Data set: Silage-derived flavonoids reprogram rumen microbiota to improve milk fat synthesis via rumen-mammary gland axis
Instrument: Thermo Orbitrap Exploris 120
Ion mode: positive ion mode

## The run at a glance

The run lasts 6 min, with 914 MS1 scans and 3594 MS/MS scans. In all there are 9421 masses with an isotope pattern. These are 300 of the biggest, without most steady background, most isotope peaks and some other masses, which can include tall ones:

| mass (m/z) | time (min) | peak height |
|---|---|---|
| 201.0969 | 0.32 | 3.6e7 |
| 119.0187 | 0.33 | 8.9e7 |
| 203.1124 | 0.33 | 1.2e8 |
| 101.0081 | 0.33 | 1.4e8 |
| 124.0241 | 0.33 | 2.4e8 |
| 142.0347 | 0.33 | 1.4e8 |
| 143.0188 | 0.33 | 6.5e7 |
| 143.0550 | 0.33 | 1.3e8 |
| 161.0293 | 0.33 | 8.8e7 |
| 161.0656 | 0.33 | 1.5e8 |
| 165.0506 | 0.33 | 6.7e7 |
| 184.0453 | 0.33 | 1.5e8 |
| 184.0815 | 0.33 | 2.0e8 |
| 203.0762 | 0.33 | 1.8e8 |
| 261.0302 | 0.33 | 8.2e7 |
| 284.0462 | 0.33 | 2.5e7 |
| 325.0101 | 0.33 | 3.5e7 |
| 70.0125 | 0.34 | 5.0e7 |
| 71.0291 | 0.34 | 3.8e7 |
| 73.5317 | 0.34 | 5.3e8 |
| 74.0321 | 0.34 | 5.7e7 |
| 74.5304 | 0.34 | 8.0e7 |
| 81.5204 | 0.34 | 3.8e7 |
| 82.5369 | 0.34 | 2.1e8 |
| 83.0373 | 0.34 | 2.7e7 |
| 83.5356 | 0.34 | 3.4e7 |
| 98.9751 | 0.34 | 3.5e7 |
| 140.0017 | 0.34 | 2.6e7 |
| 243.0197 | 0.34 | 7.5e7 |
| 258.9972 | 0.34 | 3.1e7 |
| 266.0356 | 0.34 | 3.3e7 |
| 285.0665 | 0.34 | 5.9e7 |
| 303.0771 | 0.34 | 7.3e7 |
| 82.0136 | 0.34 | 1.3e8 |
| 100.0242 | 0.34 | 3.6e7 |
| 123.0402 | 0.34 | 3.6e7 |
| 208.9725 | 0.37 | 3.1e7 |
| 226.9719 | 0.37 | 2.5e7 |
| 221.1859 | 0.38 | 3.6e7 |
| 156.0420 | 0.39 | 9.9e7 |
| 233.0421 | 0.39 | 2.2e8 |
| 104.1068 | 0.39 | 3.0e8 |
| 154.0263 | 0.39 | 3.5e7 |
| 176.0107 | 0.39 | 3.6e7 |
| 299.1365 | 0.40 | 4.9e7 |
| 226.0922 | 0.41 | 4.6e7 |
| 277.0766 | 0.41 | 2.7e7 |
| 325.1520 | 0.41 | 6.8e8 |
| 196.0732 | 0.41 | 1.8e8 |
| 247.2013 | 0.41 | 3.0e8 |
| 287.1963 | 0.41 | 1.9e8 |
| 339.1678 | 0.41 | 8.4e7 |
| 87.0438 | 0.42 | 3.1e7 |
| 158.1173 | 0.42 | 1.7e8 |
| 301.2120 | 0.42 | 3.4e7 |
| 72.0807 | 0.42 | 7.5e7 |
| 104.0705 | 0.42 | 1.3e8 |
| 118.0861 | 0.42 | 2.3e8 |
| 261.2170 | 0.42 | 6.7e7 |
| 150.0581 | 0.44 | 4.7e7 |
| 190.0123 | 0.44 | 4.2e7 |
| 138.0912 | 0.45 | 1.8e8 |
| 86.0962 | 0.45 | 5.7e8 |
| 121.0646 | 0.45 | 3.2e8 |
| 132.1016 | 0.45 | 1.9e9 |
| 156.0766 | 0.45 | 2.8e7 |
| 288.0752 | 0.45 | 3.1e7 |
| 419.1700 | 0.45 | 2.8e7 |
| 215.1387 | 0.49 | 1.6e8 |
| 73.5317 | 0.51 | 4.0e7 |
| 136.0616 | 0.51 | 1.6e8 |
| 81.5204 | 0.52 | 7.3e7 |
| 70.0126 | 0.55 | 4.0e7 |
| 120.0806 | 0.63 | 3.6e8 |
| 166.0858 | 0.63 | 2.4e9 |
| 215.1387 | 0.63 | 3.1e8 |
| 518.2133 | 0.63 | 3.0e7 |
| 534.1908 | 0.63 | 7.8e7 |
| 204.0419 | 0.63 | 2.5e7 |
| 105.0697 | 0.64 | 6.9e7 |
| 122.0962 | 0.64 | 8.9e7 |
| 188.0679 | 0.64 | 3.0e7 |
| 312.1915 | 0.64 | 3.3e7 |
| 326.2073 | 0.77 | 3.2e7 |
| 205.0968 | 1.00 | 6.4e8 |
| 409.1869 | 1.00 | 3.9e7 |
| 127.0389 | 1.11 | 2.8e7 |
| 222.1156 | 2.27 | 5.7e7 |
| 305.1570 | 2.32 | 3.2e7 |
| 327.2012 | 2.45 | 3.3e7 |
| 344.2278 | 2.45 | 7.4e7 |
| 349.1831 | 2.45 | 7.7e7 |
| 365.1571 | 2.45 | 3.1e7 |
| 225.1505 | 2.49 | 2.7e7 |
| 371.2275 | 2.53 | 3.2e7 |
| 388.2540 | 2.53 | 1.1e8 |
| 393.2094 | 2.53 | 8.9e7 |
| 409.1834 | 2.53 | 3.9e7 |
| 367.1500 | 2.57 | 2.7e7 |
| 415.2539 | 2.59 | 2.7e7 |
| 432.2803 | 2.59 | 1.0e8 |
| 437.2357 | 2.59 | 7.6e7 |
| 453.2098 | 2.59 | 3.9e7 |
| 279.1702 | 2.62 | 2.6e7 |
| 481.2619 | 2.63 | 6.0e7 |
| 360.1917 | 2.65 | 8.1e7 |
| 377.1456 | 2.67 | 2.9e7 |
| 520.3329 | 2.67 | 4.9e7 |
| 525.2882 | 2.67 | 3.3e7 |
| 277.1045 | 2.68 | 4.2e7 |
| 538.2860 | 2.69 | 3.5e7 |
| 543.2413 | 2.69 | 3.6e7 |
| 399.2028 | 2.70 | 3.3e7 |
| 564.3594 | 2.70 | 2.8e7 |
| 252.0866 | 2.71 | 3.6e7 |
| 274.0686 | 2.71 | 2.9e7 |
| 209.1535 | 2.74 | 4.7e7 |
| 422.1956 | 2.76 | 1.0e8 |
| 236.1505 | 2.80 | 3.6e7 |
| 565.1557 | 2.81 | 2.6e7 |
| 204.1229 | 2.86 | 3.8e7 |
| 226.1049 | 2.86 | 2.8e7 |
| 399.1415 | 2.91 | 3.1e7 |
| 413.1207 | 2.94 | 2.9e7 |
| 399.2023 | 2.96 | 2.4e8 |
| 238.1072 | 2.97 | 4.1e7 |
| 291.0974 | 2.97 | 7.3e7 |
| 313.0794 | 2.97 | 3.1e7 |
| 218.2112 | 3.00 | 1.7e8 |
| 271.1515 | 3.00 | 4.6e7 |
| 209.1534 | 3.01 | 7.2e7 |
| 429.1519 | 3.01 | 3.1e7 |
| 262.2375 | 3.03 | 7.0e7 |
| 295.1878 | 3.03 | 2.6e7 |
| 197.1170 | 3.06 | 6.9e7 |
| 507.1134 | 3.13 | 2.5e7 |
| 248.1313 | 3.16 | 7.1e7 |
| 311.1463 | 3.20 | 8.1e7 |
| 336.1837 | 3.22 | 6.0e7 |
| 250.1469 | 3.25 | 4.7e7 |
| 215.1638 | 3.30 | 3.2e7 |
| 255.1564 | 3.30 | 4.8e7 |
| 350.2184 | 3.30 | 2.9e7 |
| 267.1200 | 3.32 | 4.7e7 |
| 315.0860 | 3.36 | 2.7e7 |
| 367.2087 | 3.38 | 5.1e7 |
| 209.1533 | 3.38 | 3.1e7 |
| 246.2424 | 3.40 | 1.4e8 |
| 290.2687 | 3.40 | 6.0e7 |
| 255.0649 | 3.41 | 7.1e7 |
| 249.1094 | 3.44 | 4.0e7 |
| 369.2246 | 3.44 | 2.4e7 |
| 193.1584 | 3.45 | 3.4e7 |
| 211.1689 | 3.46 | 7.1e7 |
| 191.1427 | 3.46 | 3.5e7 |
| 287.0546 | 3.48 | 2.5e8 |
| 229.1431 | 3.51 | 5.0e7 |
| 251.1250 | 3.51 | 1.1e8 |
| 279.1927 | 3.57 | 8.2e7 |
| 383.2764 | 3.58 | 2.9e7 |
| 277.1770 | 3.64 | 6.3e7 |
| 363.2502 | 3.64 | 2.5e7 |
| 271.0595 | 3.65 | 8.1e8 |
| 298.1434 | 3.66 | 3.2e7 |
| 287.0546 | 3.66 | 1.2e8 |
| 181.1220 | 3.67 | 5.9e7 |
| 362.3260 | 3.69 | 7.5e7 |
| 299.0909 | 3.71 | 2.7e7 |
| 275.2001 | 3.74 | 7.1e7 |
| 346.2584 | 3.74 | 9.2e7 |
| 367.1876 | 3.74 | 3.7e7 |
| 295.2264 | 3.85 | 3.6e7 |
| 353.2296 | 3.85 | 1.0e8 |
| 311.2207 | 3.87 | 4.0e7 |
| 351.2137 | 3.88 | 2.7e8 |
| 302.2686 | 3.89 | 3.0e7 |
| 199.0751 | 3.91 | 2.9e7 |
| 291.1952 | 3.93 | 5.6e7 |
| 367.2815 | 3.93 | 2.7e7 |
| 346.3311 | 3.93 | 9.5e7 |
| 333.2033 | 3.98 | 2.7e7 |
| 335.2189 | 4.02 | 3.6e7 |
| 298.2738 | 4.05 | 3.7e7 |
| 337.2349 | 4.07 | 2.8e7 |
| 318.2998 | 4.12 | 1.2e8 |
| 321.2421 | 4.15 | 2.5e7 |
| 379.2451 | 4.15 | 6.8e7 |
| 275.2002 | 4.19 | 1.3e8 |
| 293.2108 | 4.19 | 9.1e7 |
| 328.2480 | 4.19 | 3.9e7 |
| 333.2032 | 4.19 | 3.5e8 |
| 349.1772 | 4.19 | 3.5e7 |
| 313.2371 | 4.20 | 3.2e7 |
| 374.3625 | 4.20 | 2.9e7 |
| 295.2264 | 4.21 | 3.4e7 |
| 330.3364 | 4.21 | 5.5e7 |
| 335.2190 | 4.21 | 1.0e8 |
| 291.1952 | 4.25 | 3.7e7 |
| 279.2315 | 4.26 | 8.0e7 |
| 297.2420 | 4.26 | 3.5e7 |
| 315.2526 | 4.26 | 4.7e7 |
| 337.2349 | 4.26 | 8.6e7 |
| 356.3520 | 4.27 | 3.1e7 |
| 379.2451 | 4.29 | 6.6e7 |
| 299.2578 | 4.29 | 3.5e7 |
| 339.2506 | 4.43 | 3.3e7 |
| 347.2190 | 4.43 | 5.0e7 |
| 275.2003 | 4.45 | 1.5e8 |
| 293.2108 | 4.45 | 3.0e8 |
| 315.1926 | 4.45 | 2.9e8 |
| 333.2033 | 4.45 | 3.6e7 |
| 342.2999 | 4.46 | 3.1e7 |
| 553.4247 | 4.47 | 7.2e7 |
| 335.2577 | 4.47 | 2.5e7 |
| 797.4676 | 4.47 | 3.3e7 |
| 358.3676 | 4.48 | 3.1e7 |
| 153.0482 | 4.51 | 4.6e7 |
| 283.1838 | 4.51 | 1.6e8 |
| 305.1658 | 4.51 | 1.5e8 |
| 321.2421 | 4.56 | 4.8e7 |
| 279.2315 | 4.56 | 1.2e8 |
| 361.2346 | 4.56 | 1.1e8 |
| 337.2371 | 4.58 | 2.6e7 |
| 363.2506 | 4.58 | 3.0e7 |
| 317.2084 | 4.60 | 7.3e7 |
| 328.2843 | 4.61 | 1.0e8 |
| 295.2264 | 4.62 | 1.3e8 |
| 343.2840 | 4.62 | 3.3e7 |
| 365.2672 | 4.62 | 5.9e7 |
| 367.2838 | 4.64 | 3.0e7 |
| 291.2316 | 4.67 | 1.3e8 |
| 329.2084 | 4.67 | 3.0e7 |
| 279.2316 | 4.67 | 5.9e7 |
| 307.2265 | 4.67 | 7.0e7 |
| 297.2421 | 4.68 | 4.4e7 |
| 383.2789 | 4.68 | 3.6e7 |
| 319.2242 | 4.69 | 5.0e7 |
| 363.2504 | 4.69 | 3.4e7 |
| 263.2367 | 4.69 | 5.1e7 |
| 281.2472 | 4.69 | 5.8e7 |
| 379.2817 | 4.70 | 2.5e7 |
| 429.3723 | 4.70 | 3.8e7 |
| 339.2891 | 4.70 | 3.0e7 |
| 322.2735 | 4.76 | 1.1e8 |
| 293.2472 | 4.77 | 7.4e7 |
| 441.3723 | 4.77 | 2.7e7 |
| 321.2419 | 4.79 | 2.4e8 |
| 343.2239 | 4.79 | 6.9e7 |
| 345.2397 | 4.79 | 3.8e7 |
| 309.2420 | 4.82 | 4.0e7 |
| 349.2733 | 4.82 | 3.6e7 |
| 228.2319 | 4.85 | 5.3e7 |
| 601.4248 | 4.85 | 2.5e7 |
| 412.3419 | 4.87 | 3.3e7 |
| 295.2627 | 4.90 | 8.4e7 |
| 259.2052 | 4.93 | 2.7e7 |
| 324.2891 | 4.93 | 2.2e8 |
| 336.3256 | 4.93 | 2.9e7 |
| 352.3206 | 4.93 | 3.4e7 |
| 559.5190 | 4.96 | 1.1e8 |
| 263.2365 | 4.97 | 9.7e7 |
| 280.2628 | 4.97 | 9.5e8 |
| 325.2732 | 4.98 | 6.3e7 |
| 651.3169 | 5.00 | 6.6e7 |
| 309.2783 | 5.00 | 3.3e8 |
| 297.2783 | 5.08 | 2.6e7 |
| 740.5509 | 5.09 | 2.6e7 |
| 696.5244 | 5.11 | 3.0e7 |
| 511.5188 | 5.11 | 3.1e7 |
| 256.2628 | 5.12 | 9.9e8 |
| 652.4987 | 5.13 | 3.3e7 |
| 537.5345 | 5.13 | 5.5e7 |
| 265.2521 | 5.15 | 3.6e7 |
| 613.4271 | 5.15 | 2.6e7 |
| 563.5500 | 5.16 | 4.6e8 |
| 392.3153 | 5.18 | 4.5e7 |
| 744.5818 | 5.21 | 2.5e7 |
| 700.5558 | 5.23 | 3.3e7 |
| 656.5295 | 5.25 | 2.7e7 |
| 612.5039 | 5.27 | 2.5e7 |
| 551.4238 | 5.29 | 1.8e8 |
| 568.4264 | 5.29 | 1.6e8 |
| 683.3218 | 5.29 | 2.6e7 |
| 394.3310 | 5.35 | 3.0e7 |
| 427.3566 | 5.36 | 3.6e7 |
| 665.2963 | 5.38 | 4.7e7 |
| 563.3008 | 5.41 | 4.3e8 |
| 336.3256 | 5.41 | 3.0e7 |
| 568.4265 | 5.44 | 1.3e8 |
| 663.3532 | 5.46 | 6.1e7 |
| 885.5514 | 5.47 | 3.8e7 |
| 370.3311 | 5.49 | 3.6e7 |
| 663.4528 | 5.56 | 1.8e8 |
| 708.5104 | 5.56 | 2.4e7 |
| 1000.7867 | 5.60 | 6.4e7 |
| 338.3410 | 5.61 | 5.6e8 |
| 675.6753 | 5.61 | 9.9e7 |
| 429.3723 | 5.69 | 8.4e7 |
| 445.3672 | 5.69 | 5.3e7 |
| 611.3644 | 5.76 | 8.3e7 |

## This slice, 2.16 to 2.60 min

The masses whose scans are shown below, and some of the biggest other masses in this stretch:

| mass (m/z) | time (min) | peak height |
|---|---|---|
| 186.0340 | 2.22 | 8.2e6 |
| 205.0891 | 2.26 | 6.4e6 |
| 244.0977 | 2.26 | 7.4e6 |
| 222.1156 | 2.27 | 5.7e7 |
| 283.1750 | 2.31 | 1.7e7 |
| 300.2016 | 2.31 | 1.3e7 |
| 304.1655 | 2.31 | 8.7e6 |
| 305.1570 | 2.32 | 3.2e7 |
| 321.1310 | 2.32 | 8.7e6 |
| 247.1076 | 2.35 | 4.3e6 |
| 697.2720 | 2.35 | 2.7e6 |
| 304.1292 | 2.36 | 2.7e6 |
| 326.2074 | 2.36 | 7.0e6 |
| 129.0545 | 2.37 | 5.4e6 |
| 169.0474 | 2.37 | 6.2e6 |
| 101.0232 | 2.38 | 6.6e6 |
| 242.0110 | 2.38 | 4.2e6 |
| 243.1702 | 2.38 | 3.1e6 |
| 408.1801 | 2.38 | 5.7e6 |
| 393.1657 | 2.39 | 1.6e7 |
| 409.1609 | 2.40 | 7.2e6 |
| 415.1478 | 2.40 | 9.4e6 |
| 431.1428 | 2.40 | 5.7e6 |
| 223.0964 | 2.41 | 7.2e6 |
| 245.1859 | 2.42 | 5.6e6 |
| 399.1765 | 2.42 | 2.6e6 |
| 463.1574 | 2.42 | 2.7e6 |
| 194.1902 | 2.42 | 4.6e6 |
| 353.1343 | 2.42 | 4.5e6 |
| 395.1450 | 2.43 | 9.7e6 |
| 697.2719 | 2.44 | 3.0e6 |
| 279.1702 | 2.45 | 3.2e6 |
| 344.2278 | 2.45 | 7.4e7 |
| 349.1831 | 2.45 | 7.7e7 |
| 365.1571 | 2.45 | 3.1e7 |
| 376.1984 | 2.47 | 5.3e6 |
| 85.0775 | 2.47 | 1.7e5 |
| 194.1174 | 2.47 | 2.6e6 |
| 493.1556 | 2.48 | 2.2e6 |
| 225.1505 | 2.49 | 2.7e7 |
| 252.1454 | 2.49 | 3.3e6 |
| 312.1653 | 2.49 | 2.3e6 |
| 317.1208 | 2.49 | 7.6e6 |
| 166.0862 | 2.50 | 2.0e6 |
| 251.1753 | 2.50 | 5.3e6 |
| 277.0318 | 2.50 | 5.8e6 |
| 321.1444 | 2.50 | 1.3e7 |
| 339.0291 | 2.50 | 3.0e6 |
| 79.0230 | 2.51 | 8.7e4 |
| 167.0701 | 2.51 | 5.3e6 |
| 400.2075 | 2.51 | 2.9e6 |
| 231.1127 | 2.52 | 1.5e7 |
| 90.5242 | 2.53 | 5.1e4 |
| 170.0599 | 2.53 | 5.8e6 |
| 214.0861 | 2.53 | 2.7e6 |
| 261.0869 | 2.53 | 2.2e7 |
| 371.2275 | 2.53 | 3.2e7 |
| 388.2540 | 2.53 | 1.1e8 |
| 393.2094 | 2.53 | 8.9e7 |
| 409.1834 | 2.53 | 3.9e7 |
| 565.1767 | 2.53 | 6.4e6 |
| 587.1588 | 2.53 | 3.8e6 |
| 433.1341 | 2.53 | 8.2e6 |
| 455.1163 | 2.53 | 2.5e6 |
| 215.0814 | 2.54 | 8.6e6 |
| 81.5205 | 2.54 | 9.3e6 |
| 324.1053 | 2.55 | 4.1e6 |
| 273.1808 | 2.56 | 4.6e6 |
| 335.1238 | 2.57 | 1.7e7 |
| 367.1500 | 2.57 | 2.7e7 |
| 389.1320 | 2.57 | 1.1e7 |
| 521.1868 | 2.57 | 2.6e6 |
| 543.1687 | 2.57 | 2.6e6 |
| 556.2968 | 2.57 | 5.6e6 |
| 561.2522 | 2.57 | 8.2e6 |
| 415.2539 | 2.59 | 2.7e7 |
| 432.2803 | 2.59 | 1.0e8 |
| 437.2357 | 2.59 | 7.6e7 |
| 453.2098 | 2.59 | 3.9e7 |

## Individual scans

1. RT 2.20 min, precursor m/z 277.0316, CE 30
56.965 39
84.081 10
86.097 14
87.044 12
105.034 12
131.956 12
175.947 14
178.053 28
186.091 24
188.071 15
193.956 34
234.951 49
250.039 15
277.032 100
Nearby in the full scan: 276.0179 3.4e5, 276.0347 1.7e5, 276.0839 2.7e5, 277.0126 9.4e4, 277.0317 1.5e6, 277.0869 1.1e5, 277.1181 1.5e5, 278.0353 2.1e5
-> Small ions: 87.044 C4H7O2+. No confident formula. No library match.

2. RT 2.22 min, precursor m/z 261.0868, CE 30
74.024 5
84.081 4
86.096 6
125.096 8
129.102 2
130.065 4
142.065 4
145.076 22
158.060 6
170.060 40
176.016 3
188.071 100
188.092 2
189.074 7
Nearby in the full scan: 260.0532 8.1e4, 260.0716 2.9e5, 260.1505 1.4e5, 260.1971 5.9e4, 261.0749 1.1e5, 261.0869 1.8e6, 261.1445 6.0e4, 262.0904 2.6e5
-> Tentative composition C13H13N2O4+.
Peak assignments:
  188.071 C11H10NO2+ (C2H3NO2 lost)
  170.060 C11H8NO+ (C2H5NO3 lost)
  158.060 C10H8NO+ (C3H5NO3 lost)
  145.076 C9H9N2+ (C4H4O4 lost)
  74.024 C2H4NO2+ (C11H9NO2 lost)

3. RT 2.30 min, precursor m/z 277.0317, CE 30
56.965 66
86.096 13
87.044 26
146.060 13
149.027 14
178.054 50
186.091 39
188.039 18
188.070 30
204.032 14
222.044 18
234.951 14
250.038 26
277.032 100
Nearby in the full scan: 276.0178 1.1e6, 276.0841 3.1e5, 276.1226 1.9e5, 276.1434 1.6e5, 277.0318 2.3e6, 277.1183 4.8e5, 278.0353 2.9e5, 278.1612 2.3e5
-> Small ions: 87.044 C4H7O2+. No confident formula. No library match.

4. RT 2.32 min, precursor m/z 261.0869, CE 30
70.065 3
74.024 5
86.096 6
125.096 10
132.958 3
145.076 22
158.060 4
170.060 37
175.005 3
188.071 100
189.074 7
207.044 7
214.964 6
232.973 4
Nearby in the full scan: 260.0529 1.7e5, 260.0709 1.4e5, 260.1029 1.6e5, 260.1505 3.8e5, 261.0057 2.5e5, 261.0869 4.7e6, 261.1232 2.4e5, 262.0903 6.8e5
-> [M+H]+ of C13H12N2O4; best candidate, uncertain: O=C(O)C1Cc2c([nH]c3ccccc23)C(C(=O)O)N1.
Chance of each structure for C13H12N2O4 [M+H]+:
  O=C(O)C1Cc2c([nH]c3ccccc23)C(C(=O)O)N1 (70%)
  something else (30%)
Peak assignments:
  188.071 C11H10NO2+ (C2H3NO2 lost)
  170.060 C11H8NO+ (C2H5NO3 lost)
  158.060 C10H8NO+ (C3H5NO3 lost)
  145.076 C9H9N2+ (C4H4O4 lost)
  74.024 C2H4NO2+ (C11H9NO2 lost)

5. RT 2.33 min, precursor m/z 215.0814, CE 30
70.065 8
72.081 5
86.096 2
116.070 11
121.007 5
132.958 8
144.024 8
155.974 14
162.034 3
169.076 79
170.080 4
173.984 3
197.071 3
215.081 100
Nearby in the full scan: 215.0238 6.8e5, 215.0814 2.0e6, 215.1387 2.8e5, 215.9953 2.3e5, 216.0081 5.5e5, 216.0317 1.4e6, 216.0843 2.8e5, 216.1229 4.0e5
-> C12H11N2O2+; most likely C12H10N2O2 as [M+H]+. No structure assigned.
Chance of each structure for C12H10N2O2 [M+H]+:
  4,9-dihydro-3H-pyrido[3,4-b]indole-3-carboxylic acid, O=C(O)C1Cc2c([nH]c3ccccc23)C=N1 (24%)
  something else (76%)
Peak assignments:
  215.081 precursor
  169.076 C11H9N2+ (CH2O2 lost)

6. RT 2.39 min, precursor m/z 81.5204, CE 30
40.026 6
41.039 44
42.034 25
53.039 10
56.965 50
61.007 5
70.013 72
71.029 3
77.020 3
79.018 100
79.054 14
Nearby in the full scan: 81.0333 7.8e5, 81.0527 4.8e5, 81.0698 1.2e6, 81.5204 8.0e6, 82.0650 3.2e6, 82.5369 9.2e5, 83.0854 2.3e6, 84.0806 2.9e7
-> No confident formula. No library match.

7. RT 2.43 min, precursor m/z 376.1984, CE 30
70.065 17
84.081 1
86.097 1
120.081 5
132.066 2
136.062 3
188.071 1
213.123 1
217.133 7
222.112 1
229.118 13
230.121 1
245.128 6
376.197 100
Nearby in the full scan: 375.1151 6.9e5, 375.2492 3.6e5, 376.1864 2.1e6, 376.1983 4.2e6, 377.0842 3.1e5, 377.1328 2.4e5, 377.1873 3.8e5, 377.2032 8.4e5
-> Small ions: 136.062 C5H6N5+, 132.066 C5H10NO3+, 120.081 C8H10N+, 70.065 C4H8N+. Often a marker: 136.062 (protonated adenine), 120.081 (phenylalanine immonium), 70.065 (proline immonium); isomers are possible. Formula candidates: C18H26N5O4+, score 0.11. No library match.

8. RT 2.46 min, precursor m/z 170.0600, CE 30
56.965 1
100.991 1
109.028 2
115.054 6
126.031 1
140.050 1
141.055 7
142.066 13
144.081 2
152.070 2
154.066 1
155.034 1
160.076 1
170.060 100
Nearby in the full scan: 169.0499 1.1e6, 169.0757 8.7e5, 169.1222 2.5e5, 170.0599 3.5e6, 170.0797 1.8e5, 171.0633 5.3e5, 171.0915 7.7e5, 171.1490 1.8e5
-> Comes out with scan 4, which has this ion among its fragments, so it may be a piece formed before the scan. Without that clue: Composition C11H8NO+; not identified further.
Chance of each structure for C11H9NO2 [M+H-H2O]+:
  3-amino-2-naphthoic acid, Nc1cc2ccccc2cc1C(=O)O (15%)
  Indoleacrylic acid, O=C(O)C=Cc1c[nH]c2ccccc12 (5%)
  something else (80%)
Peak assignments:
  170.060 precursor
  142.066 C10H8N+ (CO lost)
  140.050 C10H6N+ (CH2O lost)
  115.054 C9H7+ (C2HNO lost)

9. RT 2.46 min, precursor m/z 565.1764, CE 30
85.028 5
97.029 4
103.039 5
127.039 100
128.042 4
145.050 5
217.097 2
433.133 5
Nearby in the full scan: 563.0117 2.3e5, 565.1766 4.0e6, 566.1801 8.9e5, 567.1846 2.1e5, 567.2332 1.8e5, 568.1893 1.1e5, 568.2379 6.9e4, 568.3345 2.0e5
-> C23H33O16+; most likely C23H32O16 as [M+H]+. No structure assigned.
Chance of each structure for C23H32O16 [M+H]+:
  Cc1occc(=O)c1OC1OC(COC(=O)CC(C)(O)CC(=O)O)C(O)C(O)C1OC1OCC(O)(CO)C1O (44%)
  something else (56%)
Peak assignments:
  433.133 C18H25O12+ (C5H8O4 lost)
  145.050 C6H9O4+
  127.039 C6H7O3+
  103.039 C4H7O3+
  85.028 C4H5O2+

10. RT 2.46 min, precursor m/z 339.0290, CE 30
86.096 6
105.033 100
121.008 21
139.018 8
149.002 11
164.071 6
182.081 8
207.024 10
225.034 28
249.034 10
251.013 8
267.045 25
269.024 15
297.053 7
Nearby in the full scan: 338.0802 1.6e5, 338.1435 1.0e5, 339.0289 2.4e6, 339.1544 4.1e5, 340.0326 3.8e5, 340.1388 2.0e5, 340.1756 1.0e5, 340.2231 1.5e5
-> Small ions: 86.096 C5H12N+. Formula candidates: C13H13N2O5P2+, score 0.08. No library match.

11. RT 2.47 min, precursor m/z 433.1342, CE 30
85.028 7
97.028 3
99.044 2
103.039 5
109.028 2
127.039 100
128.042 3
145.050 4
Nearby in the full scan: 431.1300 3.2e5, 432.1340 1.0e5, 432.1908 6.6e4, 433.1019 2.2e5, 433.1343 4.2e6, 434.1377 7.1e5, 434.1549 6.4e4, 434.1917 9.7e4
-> C18H25O12+; most likely C18H24O12 as [M+H]+. No structure assigned.
Peak assignments:
  145.050 C6H9O4+
  127.039 C6H7O3+
  103.039 C4H7O3+
  85.028 C4H5O2+

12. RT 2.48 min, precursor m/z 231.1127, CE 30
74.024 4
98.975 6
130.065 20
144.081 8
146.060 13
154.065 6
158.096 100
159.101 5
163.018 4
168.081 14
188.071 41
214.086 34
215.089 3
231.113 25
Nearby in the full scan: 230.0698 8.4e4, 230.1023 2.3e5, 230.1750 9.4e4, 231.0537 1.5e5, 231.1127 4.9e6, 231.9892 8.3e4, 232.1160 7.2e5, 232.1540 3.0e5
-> Tetrahydroharman-3-carboxylic acid, C13H14N2O2, [M+H]+, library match (level 2). SMILES CC1NC(C(=O)O)Cc2c1[nH]c1ccccc21. (Alkaloids and derivatives / Harmala alkaloids).
Peak assignments:
  231.113 precursor
  214.086 C13H12NO2+ (NH3 lost)
  188.071 C11H10NO2+ (C2H5N lost)
  168.081 C12H10N+ (CH5NO2 lost)
  158.096 C11H12N+ (C2H3NO2 lost)
  154.065 C11H8N+ (C2H7NO2 lost)
  146.060 C9H8NO+ (C4H7NO lost)
  144.081 C10H10N+ (C3H5NO2 lost)
  130.065 C9H8N+ indolylmethyl (quinolinium)
  74.024 C2H4NO2+ (C11H11N lost)

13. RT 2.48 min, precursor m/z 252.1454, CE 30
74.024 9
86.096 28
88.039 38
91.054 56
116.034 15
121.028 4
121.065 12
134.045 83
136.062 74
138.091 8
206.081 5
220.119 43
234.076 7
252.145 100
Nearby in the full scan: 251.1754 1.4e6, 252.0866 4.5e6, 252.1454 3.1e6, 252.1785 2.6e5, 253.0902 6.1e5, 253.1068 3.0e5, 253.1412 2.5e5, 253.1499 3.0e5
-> Mass differences fit CH4O to 220.119. Small ions: 136.062 C5H6N5+, 91.054 C7H7+, 88.039 C3H6NO2+, 86.096 C5H12N+, 74.024 C2H4NO2+. Often a marker: 136.062 (protonated adenine), 91.054 (benzyl or tropylium), 86.096 (leucine or isoleucine immonium); isomers are possible. No confident formula. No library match. The spectrum may be mixed.

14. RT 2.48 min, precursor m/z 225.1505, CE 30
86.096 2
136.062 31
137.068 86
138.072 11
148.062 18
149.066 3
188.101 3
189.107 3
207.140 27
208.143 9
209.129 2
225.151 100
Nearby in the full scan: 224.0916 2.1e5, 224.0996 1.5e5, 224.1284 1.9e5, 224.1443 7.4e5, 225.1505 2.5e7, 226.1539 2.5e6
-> Mass differences fit H2O to 207.140. No confident formula. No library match.

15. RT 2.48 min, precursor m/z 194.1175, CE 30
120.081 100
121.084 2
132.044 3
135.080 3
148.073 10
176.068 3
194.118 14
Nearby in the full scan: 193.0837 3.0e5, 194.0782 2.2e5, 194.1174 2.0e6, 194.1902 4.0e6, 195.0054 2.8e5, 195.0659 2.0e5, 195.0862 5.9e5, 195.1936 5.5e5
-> Likely Ethyl L-phenylalanate, CCOC(=O)C(N)Cc1ccccc1 (C11H15NO2, [M+H]+). Likely class: Carboxylic acids and derivatives. The spectrum may be mixed.
Chance of each structure for C11H15NO2 [M+H]+:
  Ethyl L-phenylalanate, CCOC(=O)C(N)Cc1ccccc1 (79%)
  something else (21%)
Peak assignments:
  194.118 precursor
  120.081 C8H10N+ phenylalanine immonium

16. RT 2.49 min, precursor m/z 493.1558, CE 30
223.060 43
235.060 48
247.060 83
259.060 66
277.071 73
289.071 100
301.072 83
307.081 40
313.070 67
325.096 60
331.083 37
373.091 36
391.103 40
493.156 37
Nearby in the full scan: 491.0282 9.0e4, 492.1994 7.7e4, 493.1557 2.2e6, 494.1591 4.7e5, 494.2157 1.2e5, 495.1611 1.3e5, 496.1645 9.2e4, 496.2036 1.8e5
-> Formula candidates: C21H25N4O10+, score 0.27. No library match.

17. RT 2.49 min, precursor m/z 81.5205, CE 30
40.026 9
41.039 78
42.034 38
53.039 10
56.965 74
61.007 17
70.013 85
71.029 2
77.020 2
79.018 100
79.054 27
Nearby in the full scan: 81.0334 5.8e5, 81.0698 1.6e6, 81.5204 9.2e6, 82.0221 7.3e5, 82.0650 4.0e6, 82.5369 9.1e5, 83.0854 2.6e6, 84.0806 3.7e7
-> No confident formula. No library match.

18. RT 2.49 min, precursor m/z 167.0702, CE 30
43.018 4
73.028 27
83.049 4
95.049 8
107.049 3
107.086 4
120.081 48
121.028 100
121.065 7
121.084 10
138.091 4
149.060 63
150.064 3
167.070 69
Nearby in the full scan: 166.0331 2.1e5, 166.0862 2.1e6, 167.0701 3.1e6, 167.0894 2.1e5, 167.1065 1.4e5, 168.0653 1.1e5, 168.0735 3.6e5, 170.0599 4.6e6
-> Mass differences fit H2O to 149.060, C2H6O to 121.028. Small ions: 121.065 C8H9O+, 95.049 C6H7O+, 73.028 C3H5O2+. No confident formula. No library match.

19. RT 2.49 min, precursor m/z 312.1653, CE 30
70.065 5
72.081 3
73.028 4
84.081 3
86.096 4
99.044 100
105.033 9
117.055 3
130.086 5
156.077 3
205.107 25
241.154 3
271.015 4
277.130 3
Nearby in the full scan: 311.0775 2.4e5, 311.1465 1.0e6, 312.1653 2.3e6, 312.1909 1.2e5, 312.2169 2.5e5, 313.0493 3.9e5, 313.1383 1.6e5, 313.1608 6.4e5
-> Tentative composition C12H26NO8+. This spectrum alone may not be enough to confirm it.
Chance of each structure for C12H22O8 [M+NH4]+:
  O=COCCOCCOCCOCCOCCOC=O (in silico) (13%)
  something else (87%)
Peak assignments:
  205.107 C9H17O5+ (C3H9NO3 lost)
  105.033 C7H5O+
  99.044 C5H7O2+
  73.028 C3H5O2+

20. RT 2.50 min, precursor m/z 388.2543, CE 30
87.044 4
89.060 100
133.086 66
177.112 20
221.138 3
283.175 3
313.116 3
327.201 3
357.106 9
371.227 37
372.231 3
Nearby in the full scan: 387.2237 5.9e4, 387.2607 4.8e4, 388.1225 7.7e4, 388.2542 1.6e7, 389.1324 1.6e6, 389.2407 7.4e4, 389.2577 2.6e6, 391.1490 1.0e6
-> Best structure, with high confidence: Octaethylene glycol, OCCOCCOCCOCCOCCOCCOCCOCCO (C16H34O9, [M+NH4]+). Likely class: Organooxygen compounds.
Chance of each structure for C16H34O9 [M+NH4]+:
  Octaethylene glycol, OCCOCCOCCOCCOCCOCCOCCOCCO (91%)
  something else (9%)
Peak assignments:
  371.227 C16H35O9+ (NH3 lost)
  177.112 C8H17O4+ (piece *CCOCCOCCOCCO)
  133.086 C6H13O3+ (piece *CCOCCOCCO)
  89.060 C4H9O2+ (piece *CCOCCO)

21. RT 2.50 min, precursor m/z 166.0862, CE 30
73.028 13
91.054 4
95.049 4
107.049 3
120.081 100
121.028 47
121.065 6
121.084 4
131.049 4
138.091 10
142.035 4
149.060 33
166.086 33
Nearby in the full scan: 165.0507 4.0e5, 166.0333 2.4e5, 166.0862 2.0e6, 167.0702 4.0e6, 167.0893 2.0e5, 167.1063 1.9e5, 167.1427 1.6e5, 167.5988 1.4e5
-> Composition C9H12NO2+; not identified further.
Peak assignments:
  166.086 precursor
  149.060 C9H9O2+ (NH3 lost)
  138.091 C8H12NO+ (CO lost)
  121.065 C8H9O+ (CH3NO lost)
  121.028 C7H5O2+ (C2H7N lost)
  120.081 C8H10N+ (CH2O2 lost)
  73.028 C3H5O2+ (C6H7N lost)

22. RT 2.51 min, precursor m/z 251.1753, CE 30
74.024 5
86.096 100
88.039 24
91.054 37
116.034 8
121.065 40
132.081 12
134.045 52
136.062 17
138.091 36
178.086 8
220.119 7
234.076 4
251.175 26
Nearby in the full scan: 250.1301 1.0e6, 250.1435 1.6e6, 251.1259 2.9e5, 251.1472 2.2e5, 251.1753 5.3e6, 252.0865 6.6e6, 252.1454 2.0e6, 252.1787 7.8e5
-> C14H23N2O2+; most likely C14H22N2O2 as [M+H]+. No structure assigned.
Peak assignments:
  251.175 precursor
  178.086 C10H12NO2+ (C4H11N lost)
  138.091 C8H12NO+ (C6H11NO lost)
  132.081 C9H10N+ (C5H13NO2 lost)
  121.065 C8H9O+ (C6H14N2O lost)
  91.054 C7H7+ (C7H16N2O2 lost)
  88.039 C3H6NO2+ (C11H17N lost)
  86.096 C5H12N+ (C9H11NO2 lost)
  74.024 C2H4NO2+ (C12H19N lost)

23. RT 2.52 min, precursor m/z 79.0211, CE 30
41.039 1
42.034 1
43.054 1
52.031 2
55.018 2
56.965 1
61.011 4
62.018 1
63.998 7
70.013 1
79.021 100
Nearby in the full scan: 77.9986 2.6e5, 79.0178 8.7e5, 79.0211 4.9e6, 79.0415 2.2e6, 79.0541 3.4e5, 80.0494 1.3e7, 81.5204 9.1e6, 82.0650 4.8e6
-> Likely Dimethyl sulfoxide, C[S+](C)[O-] (C2H6OS, [M+H]+). Likely class: Sulfoxides.
Chance of each structure for C2H6OS [M+H]+:
  Dimethyl sulfoxide, C[S+](C)[O-] (83%)
  2-Mercaptoethanol, OCCS (9%)
  something else (8%)
Peak assignments:
  79.021 precursor
  61.011 C2H5S+ (H2O lost)

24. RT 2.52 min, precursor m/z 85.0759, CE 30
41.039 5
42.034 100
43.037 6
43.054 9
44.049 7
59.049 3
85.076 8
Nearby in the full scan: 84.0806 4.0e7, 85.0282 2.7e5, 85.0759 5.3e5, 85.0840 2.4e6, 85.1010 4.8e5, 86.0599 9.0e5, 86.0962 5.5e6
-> C4H9N2+; most likely C4H8N2 as [M+H]+. No structure assigned.
Peak assignments:
  85.076 precursor
  44.049 C2H6N+ (C2H3N lost)
  43.054 C3H7+ (CH2N2 lost)
  42.034 C2H4N+ (C2H5N lost)
  41.039 C3H5+ (CH4N2 lost)

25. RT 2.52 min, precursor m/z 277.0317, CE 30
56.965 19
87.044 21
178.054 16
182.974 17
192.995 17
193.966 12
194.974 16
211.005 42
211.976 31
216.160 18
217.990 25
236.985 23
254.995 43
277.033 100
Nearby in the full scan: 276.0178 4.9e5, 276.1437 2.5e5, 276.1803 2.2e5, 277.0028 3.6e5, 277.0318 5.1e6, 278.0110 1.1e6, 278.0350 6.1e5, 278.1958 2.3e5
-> Small ions: 87.044 C4H7O2+. No confident formula. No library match.

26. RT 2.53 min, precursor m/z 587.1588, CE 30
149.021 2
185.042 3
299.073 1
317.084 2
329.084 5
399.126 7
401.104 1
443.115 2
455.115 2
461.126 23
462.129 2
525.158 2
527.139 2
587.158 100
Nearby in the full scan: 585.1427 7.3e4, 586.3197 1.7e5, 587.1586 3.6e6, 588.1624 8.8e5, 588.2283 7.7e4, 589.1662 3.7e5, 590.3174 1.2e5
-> Appears at about the same time as scan 9, and the two masses fit one molecule, C23H32O16, as [M+H]+ there and [M+Na]+ here. Tentatively Cc1occc(=O)c1OC1OC(COC(=O)CC(C)(O)CC(=O)O)C(O)C(O)C1OC1OCC(O)(CO)C1O or a related isomer (C23H32O16, [M+Na]+). Likely class: Saccharolipids.
Peak assignments:
  587.158 precursor
  525.158 C22H30NaO13+ (CH2O3 lost)
  461.126 C17H26NaO13+ (C6H6O3 lost)
  455.115 C18H24NaO12+ (C5H8O4 lost)
  443.115 C17H24NaO12+ (C6H8O4 lost)
  401.104 C15H22NaO11+ (C8H10O5 lost)
  399.126 C16H24NaO10+ (C7H8O6 lost)
  329.084 C12H18NaO9+
  317.084 C11H18NaO9+
  299.073 C11H16NaO8+
  185.042 C6H10NaO5+
  149.021 C6H6NaO3+

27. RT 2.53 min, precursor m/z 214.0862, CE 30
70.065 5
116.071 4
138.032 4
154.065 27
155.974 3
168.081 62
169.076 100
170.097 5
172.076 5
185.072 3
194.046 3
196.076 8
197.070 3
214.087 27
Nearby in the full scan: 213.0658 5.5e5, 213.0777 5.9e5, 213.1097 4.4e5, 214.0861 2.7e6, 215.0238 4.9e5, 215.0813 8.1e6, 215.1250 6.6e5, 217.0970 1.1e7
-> Appears at about the same time as scan 12, and together they fit one molecule, C13H14N2O2, as [M+H]+ there and [M+H-NH3]+ here. The ion is then C13H12NO2+.

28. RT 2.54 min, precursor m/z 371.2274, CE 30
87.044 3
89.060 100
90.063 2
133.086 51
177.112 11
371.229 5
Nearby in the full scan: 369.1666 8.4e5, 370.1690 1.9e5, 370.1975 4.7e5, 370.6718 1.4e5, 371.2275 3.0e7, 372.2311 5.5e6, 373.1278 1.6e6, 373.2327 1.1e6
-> Comes out with scan 20, and the two masses fit one molecule, C16H34O9, as [M+NH4]+ there and [M+H]+ here. So this ion is probably C16H35O9+.
Peak assignments:
  371.229 precursor
  177.112 C8H17O4+ (C8H18O5 lost)
  133.086 C6H13O3+
  89.060 C4H9O2+

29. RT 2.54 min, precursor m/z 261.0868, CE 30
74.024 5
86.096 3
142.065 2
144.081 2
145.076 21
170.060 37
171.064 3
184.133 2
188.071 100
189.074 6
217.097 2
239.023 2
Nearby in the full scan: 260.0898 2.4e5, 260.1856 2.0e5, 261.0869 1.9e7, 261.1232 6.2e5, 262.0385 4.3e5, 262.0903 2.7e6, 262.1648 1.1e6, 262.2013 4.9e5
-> Likely O=C(O)C1Cc2c([nH]c3ccccc23)C(C(=O)O)N1 (C13H12N2O4, [M+H]+).
Chance of each structure for C13H12N2O4 [M+H]+:
  O=C(O)C1Cc2c([nH]c3ccccc23)C(C(=O)O)N1 (72%)
  something else (28%)
Peak assignments:
  188.071 C11H10NO2+ (C2H3NO2 lost)
  170.060 C11H8NO+ (C2H5NO3 lost)
  145.076 C9H9N2+ (C4H4O4 lost)
  74.024 C2H4NO2+ (C11H9NO2 lost)

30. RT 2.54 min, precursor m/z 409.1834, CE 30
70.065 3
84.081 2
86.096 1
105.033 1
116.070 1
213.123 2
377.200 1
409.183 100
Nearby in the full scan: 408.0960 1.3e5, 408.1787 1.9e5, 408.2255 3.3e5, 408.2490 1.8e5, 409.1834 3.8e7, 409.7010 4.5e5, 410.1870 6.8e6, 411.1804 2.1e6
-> Comes out with scan 20, and the two masses fit one molecule, C16H34O9, as [M+NH4]+ there and [M+K]+ here. Without that clue: Small ions: 116.070 C5H10NO2+, 86.096 C5H12N+, 84.081 C5H10N+, 70.065 C4H8N+. Often a marker: 86.096 (leucine or isoleucine immonium), 84.081 (lysine or pipecolate immonium), 70.065 (proline immonium); isomers are possible. No confident formula. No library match.

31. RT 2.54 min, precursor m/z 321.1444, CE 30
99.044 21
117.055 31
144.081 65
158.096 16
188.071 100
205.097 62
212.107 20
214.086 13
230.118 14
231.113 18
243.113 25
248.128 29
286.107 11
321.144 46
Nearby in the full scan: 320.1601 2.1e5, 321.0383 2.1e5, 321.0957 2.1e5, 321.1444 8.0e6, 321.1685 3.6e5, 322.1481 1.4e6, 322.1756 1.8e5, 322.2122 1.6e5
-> C16H21N2O5+; most likely C16H20N2O5 as [M+H]+. No structure assigned.
Chance of each structure for C16H20N2O5 [M+H]+:
  NC(Cc1cn(C2CC(O)C(CO)O2)c2ccccc12)C(=O)O (in silico) (17%)
  something else (83%)
Peak assignments:
  321.144 precursor
  286.107 C16H16NO4+ (H2O + NH3 lost)
  248.128 C14H18NO3+ (C2H3NO2 lost)
  243.113 C14H15N2O2+ (C2H6O3 lost)
  231.113 C13H15N2O2+ (C3H6O3 lost)
  230.118 C14H16NO2+ (C2H5NO3 lost)
  214.086 C13H12NO2+ (C3H9NO3 lost)
  212.107 C14H14NO+ (C2H7NO4 lost)
  205.097 C11H13N2O2+ (C5H8O3 lost)
  188.071 C11H10NO2+ (C5H11NO3 lost)
  158.096 C11H12N+ (C5H9NO5 lost)
  144.081 C10H10N+ (C6H11NO5 lost)
  117.055 C5H9O3+
  99.044 C5H7O2+

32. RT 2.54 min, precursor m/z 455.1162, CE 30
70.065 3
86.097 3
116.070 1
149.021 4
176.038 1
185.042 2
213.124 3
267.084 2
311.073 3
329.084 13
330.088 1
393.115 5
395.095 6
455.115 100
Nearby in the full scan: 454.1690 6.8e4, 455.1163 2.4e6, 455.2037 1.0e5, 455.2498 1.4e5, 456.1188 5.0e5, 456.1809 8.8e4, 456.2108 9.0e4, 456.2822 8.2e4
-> Appears at about the same time as scan 11, and the two masses fit one molecule, C18H24O12, as [M+H]+ there and [M+Na]+ here. Going by this scan only: Mass differences fit C2H4O2 to 395.095. Small ions: 116.070 C5H10NO2+, 86.097 C5H12N+, 70.065 C4H8N+. Often a marker: 86.097 (leucine or isoleucine immonium), 70.065 (proline immonium); isomers are possible. No confident formula. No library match.

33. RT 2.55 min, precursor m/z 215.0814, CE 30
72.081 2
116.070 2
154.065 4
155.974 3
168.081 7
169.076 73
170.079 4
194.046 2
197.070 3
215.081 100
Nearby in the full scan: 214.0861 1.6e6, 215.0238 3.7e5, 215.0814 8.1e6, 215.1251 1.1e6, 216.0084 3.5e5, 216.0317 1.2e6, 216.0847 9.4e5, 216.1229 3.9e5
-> Composition C12H11N2O2+; not identified further.
Peak assignments:
  215.081 precursor
  169.076 C11H9N2+ (CH2O2 lost)
  154.065 C11H8N+ (CH3NO2 lost)

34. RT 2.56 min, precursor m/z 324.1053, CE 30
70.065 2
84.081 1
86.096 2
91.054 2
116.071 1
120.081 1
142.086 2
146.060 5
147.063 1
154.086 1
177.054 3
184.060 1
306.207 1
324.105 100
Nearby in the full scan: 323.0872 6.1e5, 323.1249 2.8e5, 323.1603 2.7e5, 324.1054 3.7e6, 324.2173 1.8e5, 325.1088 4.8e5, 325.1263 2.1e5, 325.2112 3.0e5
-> Small ions: 154.086 C8H12NO2+, 142.086 C7H12NO2+, 120.081 C8H10N+, 116.071 C5H10NO2+, 91.054 C7H7+, 86.096 C5H12N+, 84.081 C5H10N+, 70.065 C4H8N+. Often a marker: 120.081 (phenylalanine immonium), 91.054 (benzyl or tropylium), 86.096 (leucine or isoleucine immonium); isomers are possible. Formula candidates: C13H19NNaO7+, score 0.35. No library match.

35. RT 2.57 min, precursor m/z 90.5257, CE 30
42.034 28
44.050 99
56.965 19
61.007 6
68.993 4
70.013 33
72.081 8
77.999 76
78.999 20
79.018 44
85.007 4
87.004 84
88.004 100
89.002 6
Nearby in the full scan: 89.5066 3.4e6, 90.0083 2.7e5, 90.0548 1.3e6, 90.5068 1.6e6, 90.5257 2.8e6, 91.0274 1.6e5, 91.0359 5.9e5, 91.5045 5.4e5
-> No confident formula. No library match. The spectrum may be mixed.

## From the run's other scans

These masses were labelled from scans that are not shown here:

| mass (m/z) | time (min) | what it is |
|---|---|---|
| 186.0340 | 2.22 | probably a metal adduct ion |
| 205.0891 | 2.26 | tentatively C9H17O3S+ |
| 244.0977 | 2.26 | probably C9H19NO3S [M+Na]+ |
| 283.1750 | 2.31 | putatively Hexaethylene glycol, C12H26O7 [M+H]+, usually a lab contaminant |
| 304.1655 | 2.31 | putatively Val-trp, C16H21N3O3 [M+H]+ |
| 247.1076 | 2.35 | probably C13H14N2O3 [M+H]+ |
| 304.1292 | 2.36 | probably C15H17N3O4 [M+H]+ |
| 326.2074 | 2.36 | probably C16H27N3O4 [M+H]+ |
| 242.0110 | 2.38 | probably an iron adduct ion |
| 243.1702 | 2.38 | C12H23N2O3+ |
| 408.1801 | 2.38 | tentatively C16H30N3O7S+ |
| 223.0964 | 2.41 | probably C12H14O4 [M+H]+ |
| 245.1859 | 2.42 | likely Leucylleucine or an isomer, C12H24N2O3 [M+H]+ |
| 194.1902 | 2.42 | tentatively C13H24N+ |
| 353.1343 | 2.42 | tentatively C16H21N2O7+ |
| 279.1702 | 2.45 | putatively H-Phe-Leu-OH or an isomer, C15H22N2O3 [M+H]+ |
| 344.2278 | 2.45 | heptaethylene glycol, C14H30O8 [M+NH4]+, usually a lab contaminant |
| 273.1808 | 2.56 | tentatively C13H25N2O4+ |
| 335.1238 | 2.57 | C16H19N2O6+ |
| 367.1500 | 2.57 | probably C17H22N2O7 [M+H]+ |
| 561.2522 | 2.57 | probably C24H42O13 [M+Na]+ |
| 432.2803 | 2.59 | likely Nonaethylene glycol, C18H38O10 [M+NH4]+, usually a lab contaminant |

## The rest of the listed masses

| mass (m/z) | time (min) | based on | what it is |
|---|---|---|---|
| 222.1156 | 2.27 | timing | probably [M+H]+ of the molecule that gives 244.0977 (C9H19NO3S) |
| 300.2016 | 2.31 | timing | probably [M+NH4]+ of the molecule that gives 283.1750 (putatively Hexaethylene glycol), usually a lab contaminant |
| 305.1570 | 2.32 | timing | probably [M+Na]+ of the molecule that gives 283.1750 (putatively Hexaethylene glycol), usually a lab contaminant |
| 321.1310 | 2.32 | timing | probably [M+K]+ of the molecule that gives 283.1750 (putatively Hexaethylene glycol), usually a lab contaminant |
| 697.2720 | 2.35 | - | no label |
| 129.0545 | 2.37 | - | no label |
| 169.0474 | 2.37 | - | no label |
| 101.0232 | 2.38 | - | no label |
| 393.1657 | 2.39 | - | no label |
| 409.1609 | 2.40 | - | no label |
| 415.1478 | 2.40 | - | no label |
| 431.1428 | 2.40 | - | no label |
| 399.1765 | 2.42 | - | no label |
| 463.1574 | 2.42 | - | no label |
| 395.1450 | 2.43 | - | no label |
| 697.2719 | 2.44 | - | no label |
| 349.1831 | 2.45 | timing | probably [M+Na]+ of the molecule that gives 344.2278 (heptaethylene glycol), usually a lab contaminant |
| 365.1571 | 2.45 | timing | probably [M+K]+ of the molecule that gives 344.2278 (heptaethylene glycol), usually a lab contaminant |
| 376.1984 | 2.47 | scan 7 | no label |
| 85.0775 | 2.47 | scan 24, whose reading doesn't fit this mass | no label |
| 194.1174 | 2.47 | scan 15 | likely Ethyl L-phenylalanate, C11H15NO2 [M+H]+ (the spectrum may be mixed) |
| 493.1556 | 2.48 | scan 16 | no label |
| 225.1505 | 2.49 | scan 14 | no label |
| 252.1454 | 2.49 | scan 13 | no label |
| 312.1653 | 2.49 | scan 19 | tentatively C12H26NO8+ |
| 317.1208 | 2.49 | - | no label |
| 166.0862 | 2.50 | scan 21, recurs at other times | C9H12NO2+ (perhaps background, or a peak's tail) |
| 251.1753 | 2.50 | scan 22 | probably C14H22N2O2 [M+H]+ |
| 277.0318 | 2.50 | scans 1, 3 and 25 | no label |
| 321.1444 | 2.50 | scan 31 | probably C16H20N2O5 [M+H]+ |
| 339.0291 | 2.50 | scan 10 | no label |
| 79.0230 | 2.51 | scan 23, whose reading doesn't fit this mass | no label |
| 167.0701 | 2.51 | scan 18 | no label |
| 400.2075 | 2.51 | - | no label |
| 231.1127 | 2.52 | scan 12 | putatively Tetrahydroharman-3-carboxylic acid, C13H14N2O2 [M+H]+ |
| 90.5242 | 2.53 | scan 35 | no label |
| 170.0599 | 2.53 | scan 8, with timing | C11H8NO+, probably an in-source fragment of the molecule that gives 261.0869 (likely O=C(O)C1Cc2c([nH]c3ccccc23)C(C(=O)O)N1) |
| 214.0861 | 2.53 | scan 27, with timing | probably [M+H-NH3]+ of the molecule that gives 231.1127 (putatively Tetrahydroharman-3-carboxylic acid) |
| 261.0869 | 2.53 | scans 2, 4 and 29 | likely O=C(O)C1Cc2c([nH]c3ccccc23)C(C(=O)O)N1, C13H12N2O4 [M+H]+ |
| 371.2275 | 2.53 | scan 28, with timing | probably [M+H]+ of the molecule that gives 388.2540 (Octaethylene glycol), usually a lab contaminant |
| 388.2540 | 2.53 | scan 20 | Octaethylene glycol, C16H34O9 [M+NH4]+, usually a lab contaminant |
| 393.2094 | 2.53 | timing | probably [M+Na]+ of the molecule that gives 388.2540 (Octaethylene glycol), usually a lab contaminant |
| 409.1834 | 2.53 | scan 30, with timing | probably [M+K]+ of the molecule that gives 388.2540 (Octaethylene glycol), usually a lab contaminant |
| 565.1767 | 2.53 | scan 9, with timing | probably [M+H]+ of the molecule that gives 587.1588 (C23H32O16) |
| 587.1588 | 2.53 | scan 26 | tentatively Cc1occc(=O)c1OC1OC(COC(=O)CC(C)(O)CC(=O)O)C(O)C(O)C1OC1OCC(O)(CO)C1O or an isomer, C23H32O16 [M+Na]+ |
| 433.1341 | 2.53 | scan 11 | probably C18H24O12 [M+H]+ |
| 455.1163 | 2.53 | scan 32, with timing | probably [M+Na]+ of the molecule that gives 433.1341 (C18H24O12) |
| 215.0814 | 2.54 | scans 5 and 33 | probably C12H10N2O2 [M+H]+ |
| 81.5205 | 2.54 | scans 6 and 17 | no label |
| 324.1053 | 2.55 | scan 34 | no label |
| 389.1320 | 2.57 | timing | probably [M+Na]+ of the molecule that gives 367.1500 (C17H22N2O7) |
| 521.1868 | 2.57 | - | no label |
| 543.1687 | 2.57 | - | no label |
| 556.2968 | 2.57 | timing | probably [M+NH4]+ of the molecule that gives 561.2522 (C24H42O13) |
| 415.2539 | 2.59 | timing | probably [M+H]+ of the molecule that gives 432.2803 (likely Nonaethylene glycol), usually a lab contaminant |
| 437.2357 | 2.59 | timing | probably [M+Na]+ of the molecule that gives 432.2803 (likely Nonaethylene glycol), usually a lab contaminant |
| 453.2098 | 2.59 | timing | probably [M+K]+ of the molecule that gives 432.2803 (likely Nonaethylene glycol), usually a lab contaminant |

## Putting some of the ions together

- At 2.26 min, 2 masses probably come from one molecule, C9H19NO3S: 244.0977 [M+Na]+ and 222.1156 [M+H]+.
- At 2.31 min, 4 masses probably come from one molecule, putatively Hexaethylene glycol (C12H26O7), usually a lab contaminant: 283.1750 [M+H]+, 305.1570 [M+Na]+, 300.2016 [M+NH4]+ and 321.1310 [M+K]+.
- At 2.45 min, 3 masses probably come from one molecule, heptaethylene glycol (C14H30O8), usually a lab contaminant: 344.2278 [M+NH4]+, 349.1831 [M+Na]+ and 365.1571 [M+K]+.
- At 2.52 min, 2 masses probably come from one molecule, putatively Tetrahydroharman-3-carboxylic acid (C13H14N2O2): 231.1127 [M+H]+ and 214.0861 [M+H-NH3]+.
- At 2.53 min, 4 masses probably come from one molecule, Octaethylene glycol (C16H34O9), usually a lab contaminant: 388.2540 [M+NH4]+, 371.2275 [M+H]+, 393.2094 [M+Na]+ and 409.1834 [M+K]+.
- At 2.53 min, 2 masses probably come from one molecule, likely O=C(O)C1Cc2c([nH]c3ccccc23)C(C(=O)O)N1 (C13H12N2O4): 261.0869 [M+H]+ and 170.0599 fragment.
- At 2.53 min, 2 masses probably come from one molecule, tentatively Cc1occc(=O)c1OC1OC(COC(=O)CC(C)(O)CC(=O)O)C(O)C(O)C1OC1OCC(O)(CO)C1O or an isomer (C23H32O16): 587.1588 [M+Na]+ and 565.1767 [M+H]+.
- At 2.53 min, 2 masses probably come from one molecule, C18H24O12: 433.1341 [M+H]+ and 455.1163 [M+Na]+.
- At 2.57 min, 2 masses probably come from one molecule, C17H22N2O7: 367.1500 [M+H]+ and 389.1320 [M+Na]+.
- At 2.57 min, 2 masses probably come from one molecule, C24H42O13: 561.2522 [M+Na]+ and 556.2968 [M+NH4]+.
- At 2.59 min, 4 masses probably come from one molecule, likely Nonaethylene glycol (C18H38O10), usually a lab contaminant: 432.2803 [M+NH4]+, 415.2539 [M+H]+, 437.2357 [M+Na]+ and 453.2098 [M+K]+.